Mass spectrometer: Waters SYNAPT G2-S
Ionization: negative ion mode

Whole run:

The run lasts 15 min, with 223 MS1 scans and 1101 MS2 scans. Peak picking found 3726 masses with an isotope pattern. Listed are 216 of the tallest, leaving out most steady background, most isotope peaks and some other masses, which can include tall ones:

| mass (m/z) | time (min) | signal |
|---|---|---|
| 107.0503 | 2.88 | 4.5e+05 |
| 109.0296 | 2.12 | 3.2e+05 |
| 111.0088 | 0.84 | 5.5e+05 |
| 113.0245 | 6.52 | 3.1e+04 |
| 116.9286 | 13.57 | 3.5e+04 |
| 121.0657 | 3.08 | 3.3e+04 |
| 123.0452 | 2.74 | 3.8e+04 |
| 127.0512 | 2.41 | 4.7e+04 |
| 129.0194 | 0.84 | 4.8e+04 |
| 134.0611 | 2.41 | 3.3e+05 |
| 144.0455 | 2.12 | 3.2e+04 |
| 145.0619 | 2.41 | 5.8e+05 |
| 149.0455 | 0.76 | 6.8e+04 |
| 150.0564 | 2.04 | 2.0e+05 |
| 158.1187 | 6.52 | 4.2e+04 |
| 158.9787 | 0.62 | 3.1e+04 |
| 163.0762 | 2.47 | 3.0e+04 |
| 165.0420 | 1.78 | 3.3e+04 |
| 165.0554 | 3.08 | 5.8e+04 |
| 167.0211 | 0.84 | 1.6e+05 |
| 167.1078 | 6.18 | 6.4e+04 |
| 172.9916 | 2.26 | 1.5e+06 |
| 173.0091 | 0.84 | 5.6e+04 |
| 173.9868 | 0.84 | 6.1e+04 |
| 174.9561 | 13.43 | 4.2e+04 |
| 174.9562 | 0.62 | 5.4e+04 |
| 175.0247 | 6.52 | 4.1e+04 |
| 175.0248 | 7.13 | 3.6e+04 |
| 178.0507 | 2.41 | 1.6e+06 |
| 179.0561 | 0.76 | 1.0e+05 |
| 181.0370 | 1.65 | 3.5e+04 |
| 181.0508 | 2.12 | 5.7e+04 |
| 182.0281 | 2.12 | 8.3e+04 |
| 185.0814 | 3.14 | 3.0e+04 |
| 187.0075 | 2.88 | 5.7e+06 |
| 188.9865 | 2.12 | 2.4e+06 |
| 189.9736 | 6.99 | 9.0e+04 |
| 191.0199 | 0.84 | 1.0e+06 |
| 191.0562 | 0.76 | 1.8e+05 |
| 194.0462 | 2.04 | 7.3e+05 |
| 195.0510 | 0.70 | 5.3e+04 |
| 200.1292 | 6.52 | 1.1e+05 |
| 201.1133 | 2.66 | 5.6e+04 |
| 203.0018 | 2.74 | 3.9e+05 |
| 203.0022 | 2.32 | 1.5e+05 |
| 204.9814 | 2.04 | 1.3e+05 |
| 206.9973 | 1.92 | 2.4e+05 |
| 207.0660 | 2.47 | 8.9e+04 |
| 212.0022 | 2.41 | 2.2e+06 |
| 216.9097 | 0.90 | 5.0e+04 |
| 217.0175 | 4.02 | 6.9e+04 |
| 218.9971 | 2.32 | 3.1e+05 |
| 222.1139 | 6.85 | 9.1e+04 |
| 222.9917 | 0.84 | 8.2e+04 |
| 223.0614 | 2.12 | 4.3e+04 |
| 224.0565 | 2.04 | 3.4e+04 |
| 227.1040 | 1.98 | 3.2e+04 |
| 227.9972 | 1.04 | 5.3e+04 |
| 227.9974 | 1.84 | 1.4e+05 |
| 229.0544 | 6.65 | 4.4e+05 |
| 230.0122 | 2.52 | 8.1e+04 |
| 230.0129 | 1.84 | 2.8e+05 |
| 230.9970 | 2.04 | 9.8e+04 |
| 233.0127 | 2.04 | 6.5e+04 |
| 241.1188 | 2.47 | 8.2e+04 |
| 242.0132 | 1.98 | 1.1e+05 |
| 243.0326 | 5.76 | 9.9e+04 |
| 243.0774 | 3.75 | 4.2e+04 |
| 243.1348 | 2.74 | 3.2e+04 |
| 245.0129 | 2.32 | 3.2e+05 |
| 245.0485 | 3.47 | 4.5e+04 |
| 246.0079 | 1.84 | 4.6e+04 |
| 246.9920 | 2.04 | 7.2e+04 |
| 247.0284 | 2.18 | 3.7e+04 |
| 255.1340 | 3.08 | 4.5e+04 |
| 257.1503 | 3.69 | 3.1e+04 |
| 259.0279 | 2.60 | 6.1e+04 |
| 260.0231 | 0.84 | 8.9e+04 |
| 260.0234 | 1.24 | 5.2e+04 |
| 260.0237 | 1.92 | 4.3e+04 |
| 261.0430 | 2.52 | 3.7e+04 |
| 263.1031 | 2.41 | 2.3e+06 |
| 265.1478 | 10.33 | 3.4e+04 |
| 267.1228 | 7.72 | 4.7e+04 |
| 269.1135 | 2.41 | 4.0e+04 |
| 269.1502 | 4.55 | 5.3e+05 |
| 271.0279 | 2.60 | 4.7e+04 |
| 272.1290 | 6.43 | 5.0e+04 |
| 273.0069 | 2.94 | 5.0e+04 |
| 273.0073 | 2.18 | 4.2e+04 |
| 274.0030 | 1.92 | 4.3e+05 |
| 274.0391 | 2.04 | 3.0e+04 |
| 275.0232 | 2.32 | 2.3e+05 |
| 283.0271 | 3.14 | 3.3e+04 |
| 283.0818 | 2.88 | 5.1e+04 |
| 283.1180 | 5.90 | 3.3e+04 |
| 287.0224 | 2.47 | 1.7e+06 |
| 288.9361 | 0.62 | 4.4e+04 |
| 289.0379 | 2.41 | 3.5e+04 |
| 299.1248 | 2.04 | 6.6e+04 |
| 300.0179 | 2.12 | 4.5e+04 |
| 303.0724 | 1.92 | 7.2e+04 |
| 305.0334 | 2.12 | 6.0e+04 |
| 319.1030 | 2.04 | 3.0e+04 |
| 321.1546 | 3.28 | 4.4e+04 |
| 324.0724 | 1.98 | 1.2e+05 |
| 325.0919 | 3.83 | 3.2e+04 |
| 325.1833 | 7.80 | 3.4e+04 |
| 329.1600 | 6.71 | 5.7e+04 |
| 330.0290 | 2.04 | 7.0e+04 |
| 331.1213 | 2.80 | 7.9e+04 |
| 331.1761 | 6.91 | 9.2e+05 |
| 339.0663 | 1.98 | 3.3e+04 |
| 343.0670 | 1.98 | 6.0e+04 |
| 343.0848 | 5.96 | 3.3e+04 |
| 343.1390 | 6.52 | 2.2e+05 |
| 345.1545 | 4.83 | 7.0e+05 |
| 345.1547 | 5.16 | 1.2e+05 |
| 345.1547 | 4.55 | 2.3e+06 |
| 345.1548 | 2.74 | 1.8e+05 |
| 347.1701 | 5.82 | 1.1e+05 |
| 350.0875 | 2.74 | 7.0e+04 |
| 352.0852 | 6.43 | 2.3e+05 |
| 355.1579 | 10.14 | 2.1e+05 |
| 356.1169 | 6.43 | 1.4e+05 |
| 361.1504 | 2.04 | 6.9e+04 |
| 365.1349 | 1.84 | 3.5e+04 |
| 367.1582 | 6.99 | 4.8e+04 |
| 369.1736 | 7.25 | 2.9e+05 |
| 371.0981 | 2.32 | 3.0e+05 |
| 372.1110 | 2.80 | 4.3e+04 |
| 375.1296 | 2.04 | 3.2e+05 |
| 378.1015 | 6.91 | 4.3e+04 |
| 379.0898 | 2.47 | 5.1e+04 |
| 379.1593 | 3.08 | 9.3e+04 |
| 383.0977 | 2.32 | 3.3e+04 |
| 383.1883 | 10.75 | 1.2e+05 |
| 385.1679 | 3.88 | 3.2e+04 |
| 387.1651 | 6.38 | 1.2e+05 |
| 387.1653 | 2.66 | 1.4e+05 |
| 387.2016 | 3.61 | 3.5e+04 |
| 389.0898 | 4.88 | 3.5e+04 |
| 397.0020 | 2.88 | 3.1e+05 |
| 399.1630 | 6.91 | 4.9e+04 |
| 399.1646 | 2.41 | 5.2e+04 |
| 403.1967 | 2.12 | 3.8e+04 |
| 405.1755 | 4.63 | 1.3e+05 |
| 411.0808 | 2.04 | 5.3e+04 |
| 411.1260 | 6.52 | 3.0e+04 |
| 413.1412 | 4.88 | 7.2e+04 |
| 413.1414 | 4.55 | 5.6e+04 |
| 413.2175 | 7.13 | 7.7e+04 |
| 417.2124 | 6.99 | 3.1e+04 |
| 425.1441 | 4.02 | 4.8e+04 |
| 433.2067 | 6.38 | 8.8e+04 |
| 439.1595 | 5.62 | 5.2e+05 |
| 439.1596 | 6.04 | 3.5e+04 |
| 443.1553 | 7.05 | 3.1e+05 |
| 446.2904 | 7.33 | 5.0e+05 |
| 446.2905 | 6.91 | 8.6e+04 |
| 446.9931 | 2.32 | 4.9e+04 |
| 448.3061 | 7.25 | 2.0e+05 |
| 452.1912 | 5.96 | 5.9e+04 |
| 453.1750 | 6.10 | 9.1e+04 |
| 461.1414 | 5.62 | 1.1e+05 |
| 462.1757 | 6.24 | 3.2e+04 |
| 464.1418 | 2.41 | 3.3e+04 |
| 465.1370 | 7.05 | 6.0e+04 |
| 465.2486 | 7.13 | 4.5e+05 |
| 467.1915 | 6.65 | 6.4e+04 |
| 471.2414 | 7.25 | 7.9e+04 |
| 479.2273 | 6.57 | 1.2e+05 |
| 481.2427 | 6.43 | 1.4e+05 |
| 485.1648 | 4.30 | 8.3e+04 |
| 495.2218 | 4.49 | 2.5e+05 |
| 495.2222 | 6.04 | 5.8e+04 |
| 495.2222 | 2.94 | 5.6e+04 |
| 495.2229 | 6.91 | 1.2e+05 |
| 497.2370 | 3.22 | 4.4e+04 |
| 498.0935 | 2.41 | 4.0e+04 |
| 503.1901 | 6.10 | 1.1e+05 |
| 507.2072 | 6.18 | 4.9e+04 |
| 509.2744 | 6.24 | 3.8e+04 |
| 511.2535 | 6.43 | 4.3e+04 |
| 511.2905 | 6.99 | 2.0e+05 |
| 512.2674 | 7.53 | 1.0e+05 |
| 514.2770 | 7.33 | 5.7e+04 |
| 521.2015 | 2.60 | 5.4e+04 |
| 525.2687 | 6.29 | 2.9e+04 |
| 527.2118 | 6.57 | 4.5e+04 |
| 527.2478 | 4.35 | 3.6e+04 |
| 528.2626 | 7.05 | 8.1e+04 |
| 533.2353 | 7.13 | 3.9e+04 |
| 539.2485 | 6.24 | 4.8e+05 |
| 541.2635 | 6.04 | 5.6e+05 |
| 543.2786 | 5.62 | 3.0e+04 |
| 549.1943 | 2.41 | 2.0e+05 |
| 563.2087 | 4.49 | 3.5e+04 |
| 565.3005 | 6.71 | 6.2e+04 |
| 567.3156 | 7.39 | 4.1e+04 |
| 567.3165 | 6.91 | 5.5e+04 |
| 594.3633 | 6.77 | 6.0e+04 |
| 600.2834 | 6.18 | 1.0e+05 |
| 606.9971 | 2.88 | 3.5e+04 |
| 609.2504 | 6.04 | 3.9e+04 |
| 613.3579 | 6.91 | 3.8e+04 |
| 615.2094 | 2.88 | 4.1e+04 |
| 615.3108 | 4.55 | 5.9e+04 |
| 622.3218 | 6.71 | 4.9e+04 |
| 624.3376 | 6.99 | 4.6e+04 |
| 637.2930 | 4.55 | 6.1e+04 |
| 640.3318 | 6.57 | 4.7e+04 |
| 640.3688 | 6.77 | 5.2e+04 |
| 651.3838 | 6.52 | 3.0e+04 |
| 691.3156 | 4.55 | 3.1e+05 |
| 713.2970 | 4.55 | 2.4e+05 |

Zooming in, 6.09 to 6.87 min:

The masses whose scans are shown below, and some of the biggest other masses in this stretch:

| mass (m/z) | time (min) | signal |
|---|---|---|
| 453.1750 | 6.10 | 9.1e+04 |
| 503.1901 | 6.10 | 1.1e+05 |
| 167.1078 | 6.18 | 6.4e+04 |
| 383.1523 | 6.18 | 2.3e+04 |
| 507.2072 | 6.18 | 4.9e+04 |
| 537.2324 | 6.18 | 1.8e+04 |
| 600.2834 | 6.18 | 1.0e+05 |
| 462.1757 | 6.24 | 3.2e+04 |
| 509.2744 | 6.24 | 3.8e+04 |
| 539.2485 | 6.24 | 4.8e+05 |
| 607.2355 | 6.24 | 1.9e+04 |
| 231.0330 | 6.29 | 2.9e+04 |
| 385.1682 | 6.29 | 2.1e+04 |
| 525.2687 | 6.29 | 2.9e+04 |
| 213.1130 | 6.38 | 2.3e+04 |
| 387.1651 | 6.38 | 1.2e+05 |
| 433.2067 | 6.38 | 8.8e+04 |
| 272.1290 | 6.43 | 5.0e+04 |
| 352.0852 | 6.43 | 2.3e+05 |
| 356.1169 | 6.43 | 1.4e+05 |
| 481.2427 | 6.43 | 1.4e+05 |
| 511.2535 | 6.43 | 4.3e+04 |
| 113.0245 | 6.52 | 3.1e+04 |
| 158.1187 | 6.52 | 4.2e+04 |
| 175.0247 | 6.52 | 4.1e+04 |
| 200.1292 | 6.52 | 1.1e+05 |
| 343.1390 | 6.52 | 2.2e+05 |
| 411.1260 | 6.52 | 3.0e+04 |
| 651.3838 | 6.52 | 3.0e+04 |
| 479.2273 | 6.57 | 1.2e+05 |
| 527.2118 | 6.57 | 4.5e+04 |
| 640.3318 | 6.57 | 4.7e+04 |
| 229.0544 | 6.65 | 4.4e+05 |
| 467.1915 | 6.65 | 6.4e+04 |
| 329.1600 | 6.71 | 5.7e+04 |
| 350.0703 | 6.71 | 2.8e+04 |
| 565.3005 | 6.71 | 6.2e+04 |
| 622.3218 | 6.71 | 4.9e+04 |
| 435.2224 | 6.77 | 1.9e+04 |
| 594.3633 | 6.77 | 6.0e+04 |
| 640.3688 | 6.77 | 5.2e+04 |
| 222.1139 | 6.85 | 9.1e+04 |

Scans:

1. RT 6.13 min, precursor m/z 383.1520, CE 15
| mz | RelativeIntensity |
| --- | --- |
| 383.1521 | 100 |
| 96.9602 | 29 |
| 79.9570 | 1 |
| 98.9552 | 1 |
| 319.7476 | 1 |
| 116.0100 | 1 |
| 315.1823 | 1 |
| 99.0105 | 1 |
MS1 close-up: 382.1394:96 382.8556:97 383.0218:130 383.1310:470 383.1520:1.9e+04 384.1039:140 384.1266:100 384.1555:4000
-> C19H27O6S-; most likely C19H28O6S as [M-H]-. No structure assigned. Confidence 0.96. Class: Steroids and steroid derivatives.
Candidates for C19H28O6S [M-H]-, with the chance of each:
- 3beta-sulfooxy-16alpha-hydroxy-androst-5-en-17-one, CC12CCC3C(CC=C4CC(OS(=O)(=O)O)CCC43C)C1CC(O)C2=O 0.19
- CC12CCC3C(C(O)C=C4CC(OS(=O)(=O)O)CCC43C)C1CCC2=O 0.06
- 11-ketoetiocholanolone sulfate, CC12CC(=O)C3C(CCC4CC(OS(=O)(=O)O)CCC43C)C1CCC2=O 0.05
- 19-hydroxy-17-oxoandrost-5-en-3-yl sulfuric acid, CC12CCC3C(CC=C4CC(OS(=O)(=O)O)CCC43CO)C1CCC2=O 0.04
- CC12CCC3C(CC=C4CC(O)(OS(=O)(=O)O)CCC43C)C1CCC2=O 0.04
- none of these 0.62
Fragment ions:
- 383.1521: C19H27O6S- (precursor)
- 96.9602: HO4S-

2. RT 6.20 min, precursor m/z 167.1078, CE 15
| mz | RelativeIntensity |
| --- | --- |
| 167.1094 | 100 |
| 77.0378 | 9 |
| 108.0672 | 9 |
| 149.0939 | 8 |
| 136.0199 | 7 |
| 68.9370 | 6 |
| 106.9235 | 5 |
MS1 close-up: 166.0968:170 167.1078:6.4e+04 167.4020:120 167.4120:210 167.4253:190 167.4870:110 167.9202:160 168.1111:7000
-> C10H15O2-; most likely C10H16O2 as [M-H]-. No structure assigned.

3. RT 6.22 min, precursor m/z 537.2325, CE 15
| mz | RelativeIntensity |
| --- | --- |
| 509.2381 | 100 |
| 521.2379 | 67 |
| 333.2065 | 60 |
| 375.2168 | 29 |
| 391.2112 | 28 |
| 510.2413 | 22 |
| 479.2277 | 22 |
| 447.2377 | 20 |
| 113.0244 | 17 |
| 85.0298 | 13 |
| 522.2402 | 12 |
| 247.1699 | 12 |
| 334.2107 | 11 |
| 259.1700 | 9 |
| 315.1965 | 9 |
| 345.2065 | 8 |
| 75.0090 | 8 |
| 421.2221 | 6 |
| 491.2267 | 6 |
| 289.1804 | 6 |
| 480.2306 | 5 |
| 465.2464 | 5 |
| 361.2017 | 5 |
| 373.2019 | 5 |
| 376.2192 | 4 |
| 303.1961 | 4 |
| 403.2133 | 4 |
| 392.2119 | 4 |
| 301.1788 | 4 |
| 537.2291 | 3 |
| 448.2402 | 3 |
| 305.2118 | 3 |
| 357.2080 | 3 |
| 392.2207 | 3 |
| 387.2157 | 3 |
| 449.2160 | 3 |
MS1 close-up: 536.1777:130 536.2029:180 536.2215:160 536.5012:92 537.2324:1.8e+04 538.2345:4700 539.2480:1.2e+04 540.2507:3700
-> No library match. Formula candidates: C27H37O11-, score 0.60. Under C27H37O11-: peaks explained: 509.2381 C26H37O10-, 491.2267 C26H35O9-, 479.2277 C25H35O9-, 465.2464 C25H37O8-, 447.2377 C25H35O7-, 421.2221 C23H33O7-, 391.2112 C22H31O6-, 375.2168 C22H31O5-, 373.2019 C22H29O5-, 361.2017 C21H29O5-, 345.2065 C21H29O4-, 333.2065 C20H29O4-, 315.1965 C20H27O3-, 303.1961 C19H27O3-, 289.1804 C18H25O3-, 259.1700 C17H23O2-, 247.1699 C16H23O2-, 113.0244 C5H5O3-, 85.0298 C4H5O2-, 75.0090 C2H3O3-. Neutral losses: CO to 509.2381.

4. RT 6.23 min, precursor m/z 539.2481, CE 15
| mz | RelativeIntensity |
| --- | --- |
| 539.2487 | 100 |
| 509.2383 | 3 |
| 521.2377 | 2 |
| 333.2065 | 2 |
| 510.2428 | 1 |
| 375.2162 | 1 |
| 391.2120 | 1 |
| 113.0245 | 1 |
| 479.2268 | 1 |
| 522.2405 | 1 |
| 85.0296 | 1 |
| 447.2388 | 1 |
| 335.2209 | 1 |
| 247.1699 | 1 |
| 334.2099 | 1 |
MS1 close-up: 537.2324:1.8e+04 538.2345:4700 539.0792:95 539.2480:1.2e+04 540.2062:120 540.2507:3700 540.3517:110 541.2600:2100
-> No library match. Formula candidates: C22H39N2O13-, score 0.21. Neutral losses: H2O to 521.2377, CH2O to 509.2383, C2H4O2 to 479.2268.

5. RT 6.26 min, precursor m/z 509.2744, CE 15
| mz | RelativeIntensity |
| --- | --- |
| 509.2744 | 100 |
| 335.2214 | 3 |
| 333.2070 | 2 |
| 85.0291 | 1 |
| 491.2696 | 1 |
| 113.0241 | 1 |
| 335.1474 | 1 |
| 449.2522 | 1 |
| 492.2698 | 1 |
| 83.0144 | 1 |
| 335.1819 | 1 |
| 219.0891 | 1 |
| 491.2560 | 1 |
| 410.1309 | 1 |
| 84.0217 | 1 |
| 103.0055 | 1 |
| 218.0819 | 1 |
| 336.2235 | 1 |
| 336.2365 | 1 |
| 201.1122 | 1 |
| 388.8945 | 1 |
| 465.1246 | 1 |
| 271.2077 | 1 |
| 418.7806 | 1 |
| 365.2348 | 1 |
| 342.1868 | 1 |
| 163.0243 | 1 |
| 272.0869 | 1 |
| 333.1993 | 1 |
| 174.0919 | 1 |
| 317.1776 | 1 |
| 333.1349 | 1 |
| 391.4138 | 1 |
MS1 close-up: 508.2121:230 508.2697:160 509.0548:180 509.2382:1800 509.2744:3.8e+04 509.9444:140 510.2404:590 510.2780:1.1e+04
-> Tentative composition C27H41O9-. Confidence 0.79.
Fragment ions:
- 509.2744: C27H41O9- (precursor)
- 491.2696: C27H39O8- (H2O lost)
- 449.2522: C25H37O7- (C2H4O2 lost)
- 365.2348: C21H33O5-
- 335.2214: C20H31O4-
- 335.1474: C18H23O6-
- 333.2070: C20H29O4-
- 333.1349: C18H21O6-
- 317.1776: C19H25O4-
- 271.2077: C19H27O-
- 219.0891: C9H15O6-
- 201.1122: C10H17O4-
- 163.0243: C5H7O6-
- 113.0241: C5H5O3-
- 85.0291: C4H5O2-
- 83.0144: C4H3O2-

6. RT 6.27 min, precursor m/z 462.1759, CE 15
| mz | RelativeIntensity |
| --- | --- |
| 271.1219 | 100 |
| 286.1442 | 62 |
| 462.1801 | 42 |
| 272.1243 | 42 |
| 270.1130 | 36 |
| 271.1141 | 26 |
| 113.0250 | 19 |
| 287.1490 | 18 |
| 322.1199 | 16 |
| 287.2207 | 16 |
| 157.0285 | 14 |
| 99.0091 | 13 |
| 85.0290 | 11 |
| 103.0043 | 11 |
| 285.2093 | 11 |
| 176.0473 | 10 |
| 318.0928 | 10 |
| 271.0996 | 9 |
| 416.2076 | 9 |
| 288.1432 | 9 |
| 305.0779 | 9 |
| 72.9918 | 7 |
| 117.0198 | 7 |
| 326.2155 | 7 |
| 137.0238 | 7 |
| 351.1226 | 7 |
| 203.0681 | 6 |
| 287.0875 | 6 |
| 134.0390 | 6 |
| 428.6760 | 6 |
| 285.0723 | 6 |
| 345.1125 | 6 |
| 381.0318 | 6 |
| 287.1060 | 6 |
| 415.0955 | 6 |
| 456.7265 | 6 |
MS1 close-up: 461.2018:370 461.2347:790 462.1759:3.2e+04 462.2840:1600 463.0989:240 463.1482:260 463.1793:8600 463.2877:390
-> C23H28NO9-; most likely C23H29NO9 as [M-H]-. No structure assigned. Confidence 0.73.
Candidates for C23H29NO9 [M-H]-, with the chance of each:
- CN1CCC23c4c5ccc(O)c4OC2C(OC2OC(C(=O)O)C(O)C(O)C2O)CCC3C1C5 0.20
- CN1CCC23c4c5ccc(OC6OC(C(=O)O)C(O)C(O)C6O)c4OC2CCC(O)C3C1C5 0.04
- none of these 0.76
Fragment ions:
- 462.1801: C23H28NO9- (precursor)
- 351.1226: C21H19O5-
- 345.1125: C22H17O4-
- 288.1432: C13H22NO6-
- 287.1060: C20H15O2-
- 286.1442: C17H20NO3-
- 271.1141: C20H15O-
- 271.0996: C16H15O4-
- 270.1130: C16H16NO3-
- 137.0238: C7H5O3-
- 117.0198: C4H5O4-
- 113.0250: C5H5O3-
- 103.0043: C3H3O4-
- 99.0091: C4H3O3-
- 85.0290: C4H5O2-
- 72.9918: C2HO3-

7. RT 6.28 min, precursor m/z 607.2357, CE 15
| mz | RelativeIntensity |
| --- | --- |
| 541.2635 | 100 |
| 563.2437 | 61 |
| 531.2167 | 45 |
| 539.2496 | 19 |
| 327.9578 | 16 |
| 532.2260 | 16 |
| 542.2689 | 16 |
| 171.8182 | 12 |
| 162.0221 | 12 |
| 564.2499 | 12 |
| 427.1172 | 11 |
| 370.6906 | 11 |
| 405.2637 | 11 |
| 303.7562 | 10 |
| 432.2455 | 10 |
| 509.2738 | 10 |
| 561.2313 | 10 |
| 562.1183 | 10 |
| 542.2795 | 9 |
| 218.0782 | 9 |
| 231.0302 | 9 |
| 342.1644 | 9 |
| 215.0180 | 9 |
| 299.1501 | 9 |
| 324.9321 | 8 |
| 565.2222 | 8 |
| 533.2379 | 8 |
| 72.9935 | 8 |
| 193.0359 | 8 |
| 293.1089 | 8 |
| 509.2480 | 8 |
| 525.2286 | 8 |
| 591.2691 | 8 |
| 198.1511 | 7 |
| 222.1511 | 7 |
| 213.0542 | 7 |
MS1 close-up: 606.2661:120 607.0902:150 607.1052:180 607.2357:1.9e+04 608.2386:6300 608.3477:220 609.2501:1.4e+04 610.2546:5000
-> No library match. Formula: undetermined. Neutral losses: CO2 to 563.2437.

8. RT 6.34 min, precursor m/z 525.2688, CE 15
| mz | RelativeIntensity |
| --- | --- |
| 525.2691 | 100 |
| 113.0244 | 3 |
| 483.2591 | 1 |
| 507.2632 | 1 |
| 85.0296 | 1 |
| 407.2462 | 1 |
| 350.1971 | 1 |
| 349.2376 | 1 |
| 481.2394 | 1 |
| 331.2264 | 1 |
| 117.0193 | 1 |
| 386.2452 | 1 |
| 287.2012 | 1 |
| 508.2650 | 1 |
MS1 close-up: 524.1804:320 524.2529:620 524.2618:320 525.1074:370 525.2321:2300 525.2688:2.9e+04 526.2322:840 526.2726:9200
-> C27H41O10-; most likely C27H42O10 as [M-H]-. No structure assigned. Confidence 0.90.
Fragment ions:
- 525.2691: C27H41O10- (precursor)
- 507.2632: C27H39O9- (H2O lost)
- 483.2591: C25H39O9- (C2H2O lost)
- 407.2462: C23H35O6-
- 349.2376: C21H33O4-
- 331.2264: C21H31O3-
- 287.2012: C19H27O2-
- 117.0193: C4H5O4-
- 113.0244: C5H5O3-
- 85.0296: C4H5O2-

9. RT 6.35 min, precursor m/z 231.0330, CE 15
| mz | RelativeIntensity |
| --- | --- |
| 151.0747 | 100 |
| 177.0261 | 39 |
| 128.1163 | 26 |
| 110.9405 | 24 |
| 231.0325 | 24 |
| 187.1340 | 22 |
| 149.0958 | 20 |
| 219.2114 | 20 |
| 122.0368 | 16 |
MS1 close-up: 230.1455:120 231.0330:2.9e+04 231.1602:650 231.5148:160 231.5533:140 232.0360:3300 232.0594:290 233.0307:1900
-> Tentative composition C9H11O5S-. This ion alone may not settle the call. Much of the strong signal is not assigned to this ion.

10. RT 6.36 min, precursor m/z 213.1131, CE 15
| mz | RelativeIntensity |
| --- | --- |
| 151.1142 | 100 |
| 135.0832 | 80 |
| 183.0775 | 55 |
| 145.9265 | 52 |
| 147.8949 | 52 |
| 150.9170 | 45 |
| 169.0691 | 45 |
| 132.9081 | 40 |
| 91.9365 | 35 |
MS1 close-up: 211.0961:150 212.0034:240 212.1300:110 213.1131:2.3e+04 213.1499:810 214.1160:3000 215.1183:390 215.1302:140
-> Tentative composition C11H17O4-. Much of the strong signal is not assigned to this ion.

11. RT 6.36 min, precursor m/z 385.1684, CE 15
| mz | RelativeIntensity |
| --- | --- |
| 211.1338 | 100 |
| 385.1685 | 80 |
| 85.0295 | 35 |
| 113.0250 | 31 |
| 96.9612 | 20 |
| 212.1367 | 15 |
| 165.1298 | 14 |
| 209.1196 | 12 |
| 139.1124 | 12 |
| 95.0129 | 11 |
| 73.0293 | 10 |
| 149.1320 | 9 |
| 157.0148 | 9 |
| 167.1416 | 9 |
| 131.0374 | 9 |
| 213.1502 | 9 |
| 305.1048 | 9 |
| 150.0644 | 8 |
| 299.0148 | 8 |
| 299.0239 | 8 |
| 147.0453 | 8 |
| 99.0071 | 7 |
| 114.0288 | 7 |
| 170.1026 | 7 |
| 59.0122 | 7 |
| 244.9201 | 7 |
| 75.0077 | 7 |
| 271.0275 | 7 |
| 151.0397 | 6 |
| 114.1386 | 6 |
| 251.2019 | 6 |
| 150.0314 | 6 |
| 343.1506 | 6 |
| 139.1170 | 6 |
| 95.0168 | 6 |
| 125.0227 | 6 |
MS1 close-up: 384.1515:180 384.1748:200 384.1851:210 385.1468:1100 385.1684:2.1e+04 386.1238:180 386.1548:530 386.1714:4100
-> C19H29O6S-; most likely C19H30O6S as [M-H]-. No structure assigned. Confidence 0.90. Class: Steroids and steroid derivatives. This scan alone may not settle the call.
Candidates for C19H30O6S [M-H]-, with the chance of each:
- CC12CCC(OS(=O)(=O)O)CC1=CCC1C2CCC2(C)C(O)C(O)CC12 0.09
- CC12CCC3C(CCC4C(O)C(OS(=O)(=O)O)CCC43C)C1CCC2=O 0.07
- 11-beta-Hydroxyandrosterone-3-sulfate, CC12CC(O)C3C(CCC4CC(OS(=O)(=O)O)CCC43C)C1CCC2=O 0.07
- CC12CCC(O)CC1=CC(O)C1C2CCC2(C)C(OS(=O)(=O)O)CCC12 0.03
- none of these 0.74
Fragment ions:
- 385.1685: C19H29O6S- (precursor)
- 305.1048: C13H21O6S- (C6H8 lost)
- 271.0275: C11H11O6S-
- 251.2019: C16H27O2-
- 213.1502: C12H21O3-
- 211.1338: C12H19O3-
- 209.1196: C12H17O3-
- 165.1298: C11H17O-
- 157.0148: C6H5O5-
- 151.0397: C8H7O3-
- 147.0453: C9H7O2-
- 139.1124: C9H15O-
- 113.0250: C5H5O3-
- 96.9612: HO4S-
- 95.0168: C2H7O2S-
- 95.0129: C5H3O2-
- 85.0295: C4H5O2-
- 75.0077: C2H3O3-
- 73.0293: C3H5O2-

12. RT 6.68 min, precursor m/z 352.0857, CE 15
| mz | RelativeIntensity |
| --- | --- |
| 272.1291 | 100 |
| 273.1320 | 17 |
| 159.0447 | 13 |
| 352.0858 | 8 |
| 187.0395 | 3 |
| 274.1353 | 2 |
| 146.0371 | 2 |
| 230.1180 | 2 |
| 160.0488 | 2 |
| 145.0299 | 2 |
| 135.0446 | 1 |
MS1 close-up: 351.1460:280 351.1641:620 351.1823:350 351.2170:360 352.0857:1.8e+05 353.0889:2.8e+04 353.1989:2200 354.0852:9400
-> C16H18NO6S-; most likely C16H19NO6S as [M-H]-. No structure assigned. Confidence 0.95.
Fragment ions:
- 352.0858: C16H18NO6S- (precursor)
- 272.1291: C16H18NO3- (SO3 lost)
- 159.0447: C10H7O2-

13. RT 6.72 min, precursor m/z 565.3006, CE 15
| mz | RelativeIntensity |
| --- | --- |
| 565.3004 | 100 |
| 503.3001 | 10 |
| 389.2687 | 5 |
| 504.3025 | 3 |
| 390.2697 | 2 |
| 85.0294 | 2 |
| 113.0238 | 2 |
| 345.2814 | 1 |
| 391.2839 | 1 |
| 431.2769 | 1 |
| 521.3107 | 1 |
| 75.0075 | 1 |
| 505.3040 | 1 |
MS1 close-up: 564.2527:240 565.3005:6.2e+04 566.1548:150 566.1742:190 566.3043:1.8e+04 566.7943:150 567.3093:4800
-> C30H45O10-; most likely C30H46O10 as [M-H]-. No structure assigned. Confidence 0.86.
Fragment ions:
- 565.3004: C30H45O10- (precursor)
- 521.3107: C29H45O8- (CO2 lost)
- 503.3001: C29H43O7- (CH2O3 lost)
- 431.2769: C26H39O5-
- 391.2839: C24H39O4-
- 389.2687: C24H37O4-
- 345.2814: C23H37O2-
- 113.0238: C5H5O3-
- 85.0294: C4H5O2-
- 75.0075: C2H3O3-

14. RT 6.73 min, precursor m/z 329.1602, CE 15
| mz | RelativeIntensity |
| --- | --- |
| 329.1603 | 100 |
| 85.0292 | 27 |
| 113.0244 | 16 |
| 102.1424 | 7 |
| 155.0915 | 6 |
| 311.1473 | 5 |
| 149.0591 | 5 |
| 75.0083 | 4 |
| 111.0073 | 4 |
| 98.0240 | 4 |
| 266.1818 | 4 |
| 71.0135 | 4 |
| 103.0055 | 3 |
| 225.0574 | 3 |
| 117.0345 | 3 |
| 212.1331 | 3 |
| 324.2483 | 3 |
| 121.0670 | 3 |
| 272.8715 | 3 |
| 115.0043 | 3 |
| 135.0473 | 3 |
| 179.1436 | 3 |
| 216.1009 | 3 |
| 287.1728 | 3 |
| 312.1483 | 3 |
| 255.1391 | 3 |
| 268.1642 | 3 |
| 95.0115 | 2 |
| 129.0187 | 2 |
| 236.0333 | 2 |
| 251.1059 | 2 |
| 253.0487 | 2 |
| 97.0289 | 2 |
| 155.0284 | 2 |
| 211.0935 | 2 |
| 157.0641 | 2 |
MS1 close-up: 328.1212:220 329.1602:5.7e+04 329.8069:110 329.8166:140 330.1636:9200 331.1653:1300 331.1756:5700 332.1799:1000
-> Tentative composition C16H25O7-. Confidence 0.67.
Fragment ions:
- 329.1603: C16H25O7- (precursor)
- 179.1436: C12H19O-
- 129.0187: C5H5O4-
- 121.0670: C8H9O-
- 117.0345: C8H5O-
- 115.0043: C4H3O4-
- 113.0244: C5H5O3-
- 97.0289: C5H5O2-
- 85.0292: C4H5O2-
- 75.0083: C2H3O3-
- 71.0135: C3H3O2-

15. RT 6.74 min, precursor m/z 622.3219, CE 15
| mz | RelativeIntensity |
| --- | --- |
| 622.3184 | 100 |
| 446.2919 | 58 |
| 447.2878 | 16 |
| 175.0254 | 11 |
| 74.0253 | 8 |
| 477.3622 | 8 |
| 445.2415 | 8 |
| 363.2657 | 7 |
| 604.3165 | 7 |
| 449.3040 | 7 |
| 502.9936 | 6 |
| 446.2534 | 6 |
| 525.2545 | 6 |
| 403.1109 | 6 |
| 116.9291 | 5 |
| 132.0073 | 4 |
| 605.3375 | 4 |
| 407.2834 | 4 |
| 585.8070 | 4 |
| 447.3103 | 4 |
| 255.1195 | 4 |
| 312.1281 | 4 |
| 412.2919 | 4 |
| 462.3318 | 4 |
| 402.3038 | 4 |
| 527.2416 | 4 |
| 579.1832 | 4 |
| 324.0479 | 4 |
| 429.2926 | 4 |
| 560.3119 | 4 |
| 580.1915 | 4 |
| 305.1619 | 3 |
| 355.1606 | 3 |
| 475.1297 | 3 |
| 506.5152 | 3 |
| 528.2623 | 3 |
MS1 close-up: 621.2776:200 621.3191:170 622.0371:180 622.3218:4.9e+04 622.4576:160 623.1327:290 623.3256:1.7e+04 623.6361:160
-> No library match. Formula candidates: C32H48NO11-, score 0.25. Neutral losses: C6H8O6 to 446.2919.

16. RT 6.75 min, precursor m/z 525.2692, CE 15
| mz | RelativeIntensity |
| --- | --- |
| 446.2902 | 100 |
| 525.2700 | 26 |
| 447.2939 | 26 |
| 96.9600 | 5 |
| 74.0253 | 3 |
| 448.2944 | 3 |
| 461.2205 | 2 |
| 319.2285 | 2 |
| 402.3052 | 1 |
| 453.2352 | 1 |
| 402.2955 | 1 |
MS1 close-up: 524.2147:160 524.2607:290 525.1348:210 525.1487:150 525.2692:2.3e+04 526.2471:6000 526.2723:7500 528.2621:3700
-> Tentative composition C27H41O10-. This scan alone may not settle the call. Much of the strong signal is not assigned to this ion.

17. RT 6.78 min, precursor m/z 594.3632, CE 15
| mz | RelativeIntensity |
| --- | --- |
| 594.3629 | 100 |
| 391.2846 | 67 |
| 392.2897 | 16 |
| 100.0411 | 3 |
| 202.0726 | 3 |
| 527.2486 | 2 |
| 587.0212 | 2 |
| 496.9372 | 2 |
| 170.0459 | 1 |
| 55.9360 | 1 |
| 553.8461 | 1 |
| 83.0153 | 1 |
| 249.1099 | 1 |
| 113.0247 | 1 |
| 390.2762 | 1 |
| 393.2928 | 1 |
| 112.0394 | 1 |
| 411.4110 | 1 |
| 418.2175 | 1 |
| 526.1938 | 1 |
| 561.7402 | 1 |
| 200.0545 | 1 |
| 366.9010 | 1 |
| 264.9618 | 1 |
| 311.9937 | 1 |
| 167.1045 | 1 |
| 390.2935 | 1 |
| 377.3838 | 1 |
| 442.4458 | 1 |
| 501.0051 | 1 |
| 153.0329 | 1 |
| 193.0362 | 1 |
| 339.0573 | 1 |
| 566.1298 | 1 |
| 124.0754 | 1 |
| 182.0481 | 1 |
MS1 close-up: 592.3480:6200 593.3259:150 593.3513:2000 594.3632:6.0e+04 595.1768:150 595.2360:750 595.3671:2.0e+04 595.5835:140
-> C32H52NO9-; most likely C32H53NO9 as [M-H]-. No structure assigned. Confidence 0.96. Class: Steroids and steroid derivatives.
Candidates for C32H53NO9 [M-H]-, with the chance of each:
- CC(=O)NC1C(OC2CCC3(C)C(CCC4C3CC(O)C3(C)C(C(C)CCC(=O)O)CCC43)C2)OC(CO)C(O)C1O 0.16
- CC(=O)NC1C(OC2CC3C4CCC(C(C)CCC(=O)O)C4(C)CCC3C3(C)CCC(O)CC23)OC(CO)C(O)C1O 0.12
- CC(=O)NC1C(OC2CCC3(C)C(C2)CC(O)C2C3CCC3(C)C(C(C)CCC(=O)O)CCC23)OC(CO)C(O)C1O 0.09
- CC(=O)NC1C(OC2CC3CC(O)CCC3(C)C3CCC4(C)C(C(C)CCC(=O)O)CCC4C23)OC(CO)C(O)C1O 0.09
- none of these 0.54
Fragment ions:
- 594.3629: C32H52NO9- (precursor)
- 391.2846: C24H39O4-
- 202.0726: C8H12NO5-
- 100.0411: C4H6NO2-

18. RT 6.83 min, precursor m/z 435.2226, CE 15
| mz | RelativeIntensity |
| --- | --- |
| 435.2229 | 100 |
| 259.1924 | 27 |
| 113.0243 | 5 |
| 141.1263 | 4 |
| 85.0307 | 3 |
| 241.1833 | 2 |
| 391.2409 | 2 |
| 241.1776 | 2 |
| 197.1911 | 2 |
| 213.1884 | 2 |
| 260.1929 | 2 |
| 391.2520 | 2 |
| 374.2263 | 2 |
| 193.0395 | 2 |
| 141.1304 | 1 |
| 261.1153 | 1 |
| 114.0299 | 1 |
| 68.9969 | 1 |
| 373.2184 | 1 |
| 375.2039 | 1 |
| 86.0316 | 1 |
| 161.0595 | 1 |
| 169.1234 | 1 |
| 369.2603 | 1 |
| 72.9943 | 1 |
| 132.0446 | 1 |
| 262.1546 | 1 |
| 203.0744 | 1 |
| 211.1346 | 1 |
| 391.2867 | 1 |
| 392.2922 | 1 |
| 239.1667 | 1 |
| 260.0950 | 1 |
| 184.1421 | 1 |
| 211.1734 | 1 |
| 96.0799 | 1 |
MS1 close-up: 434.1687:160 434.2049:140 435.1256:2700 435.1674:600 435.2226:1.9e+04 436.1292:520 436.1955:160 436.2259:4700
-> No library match. Formula: undetermined. Neutral losses: C6H8O6 to 259.1924.

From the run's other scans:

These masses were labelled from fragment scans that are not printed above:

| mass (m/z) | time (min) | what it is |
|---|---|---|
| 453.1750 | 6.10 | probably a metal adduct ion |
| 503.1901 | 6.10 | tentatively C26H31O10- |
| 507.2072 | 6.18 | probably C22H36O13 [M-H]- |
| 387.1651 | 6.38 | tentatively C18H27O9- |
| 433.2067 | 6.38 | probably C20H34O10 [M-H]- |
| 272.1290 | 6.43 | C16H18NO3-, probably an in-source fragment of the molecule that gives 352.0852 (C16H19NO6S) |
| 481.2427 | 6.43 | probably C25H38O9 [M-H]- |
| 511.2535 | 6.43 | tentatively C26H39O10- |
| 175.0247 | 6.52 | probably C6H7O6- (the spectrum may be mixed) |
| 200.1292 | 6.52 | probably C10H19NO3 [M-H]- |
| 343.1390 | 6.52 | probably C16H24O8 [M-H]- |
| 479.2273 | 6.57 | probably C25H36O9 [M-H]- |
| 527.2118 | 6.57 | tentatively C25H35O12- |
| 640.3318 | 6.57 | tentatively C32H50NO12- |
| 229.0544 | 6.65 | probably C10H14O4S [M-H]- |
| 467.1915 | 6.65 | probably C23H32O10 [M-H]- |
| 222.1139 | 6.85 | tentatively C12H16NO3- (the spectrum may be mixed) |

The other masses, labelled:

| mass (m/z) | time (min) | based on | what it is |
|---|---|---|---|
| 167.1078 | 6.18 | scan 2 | probably C10H16O2 [M-H]- |
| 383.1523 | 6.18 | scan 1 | probably C19H28O6S [M-H]- |
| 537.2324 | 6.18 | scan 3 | unknown |
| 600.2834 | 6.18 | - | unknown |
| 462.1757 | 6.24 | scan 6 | probably C23H29NO9 [M-H]- |
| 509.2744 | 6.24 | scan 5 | tentatively C27H41O9- |
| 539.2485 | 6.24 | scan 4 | unknown |
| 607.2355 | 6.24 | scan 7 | unknown |
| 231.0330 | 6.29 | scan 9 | tentatively C9H11O5S- (the spectrum may be mixed) |
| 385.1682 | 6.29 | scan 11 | probably C19H30O6S [M-H]- |
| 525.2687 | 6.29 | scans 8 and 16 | probably C27H42O10 [M-H]- |
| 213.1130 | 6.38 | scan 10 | tentatively C11H17O4- (the spectrum may be mixed) |
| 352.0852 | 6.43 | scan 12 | probably C16H19NO6S [M-H]- |
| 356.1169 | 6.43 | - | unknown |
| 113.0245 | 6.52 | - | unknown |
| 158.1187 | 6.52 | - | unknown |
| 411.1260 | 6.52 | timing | probably [M-H+HCOONa]- of the molecule that gives 343.1390 (C16H24O8) |
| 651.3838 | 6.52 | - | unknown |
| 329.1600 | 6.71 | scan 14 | tentatively C16H25O7- |
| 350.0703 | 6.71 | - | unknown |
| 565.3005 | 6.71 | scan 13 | probably C30H46O10 [M-H]- |
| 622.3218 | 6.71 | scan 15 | unknown |
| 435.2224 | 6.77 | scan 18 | unknown |
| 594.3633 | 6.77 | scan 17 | probably C32H53NO9 [M-H]- |
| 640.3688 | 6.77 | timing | probably [M+HCOO]- of the molecule that gives 594.3633 (C32H53NO9) |

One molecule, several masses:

- At 6.43 min, 2 masses probably come from one molecule, C16H19NO6S: 352.0852 [M-H]- and 272.1290 fragment.
- At 6.52 min, 2 masses probably come from one molecule, C16H24O8: 343.1390 [M-H]- and 411.1260 [M-H+HCOONa]-.
- At 6.77 min, 2 masses probably come from one molecule, C32H53NO9: 594.3633 [M-H]- and 640.3688 [M+HCOO]-.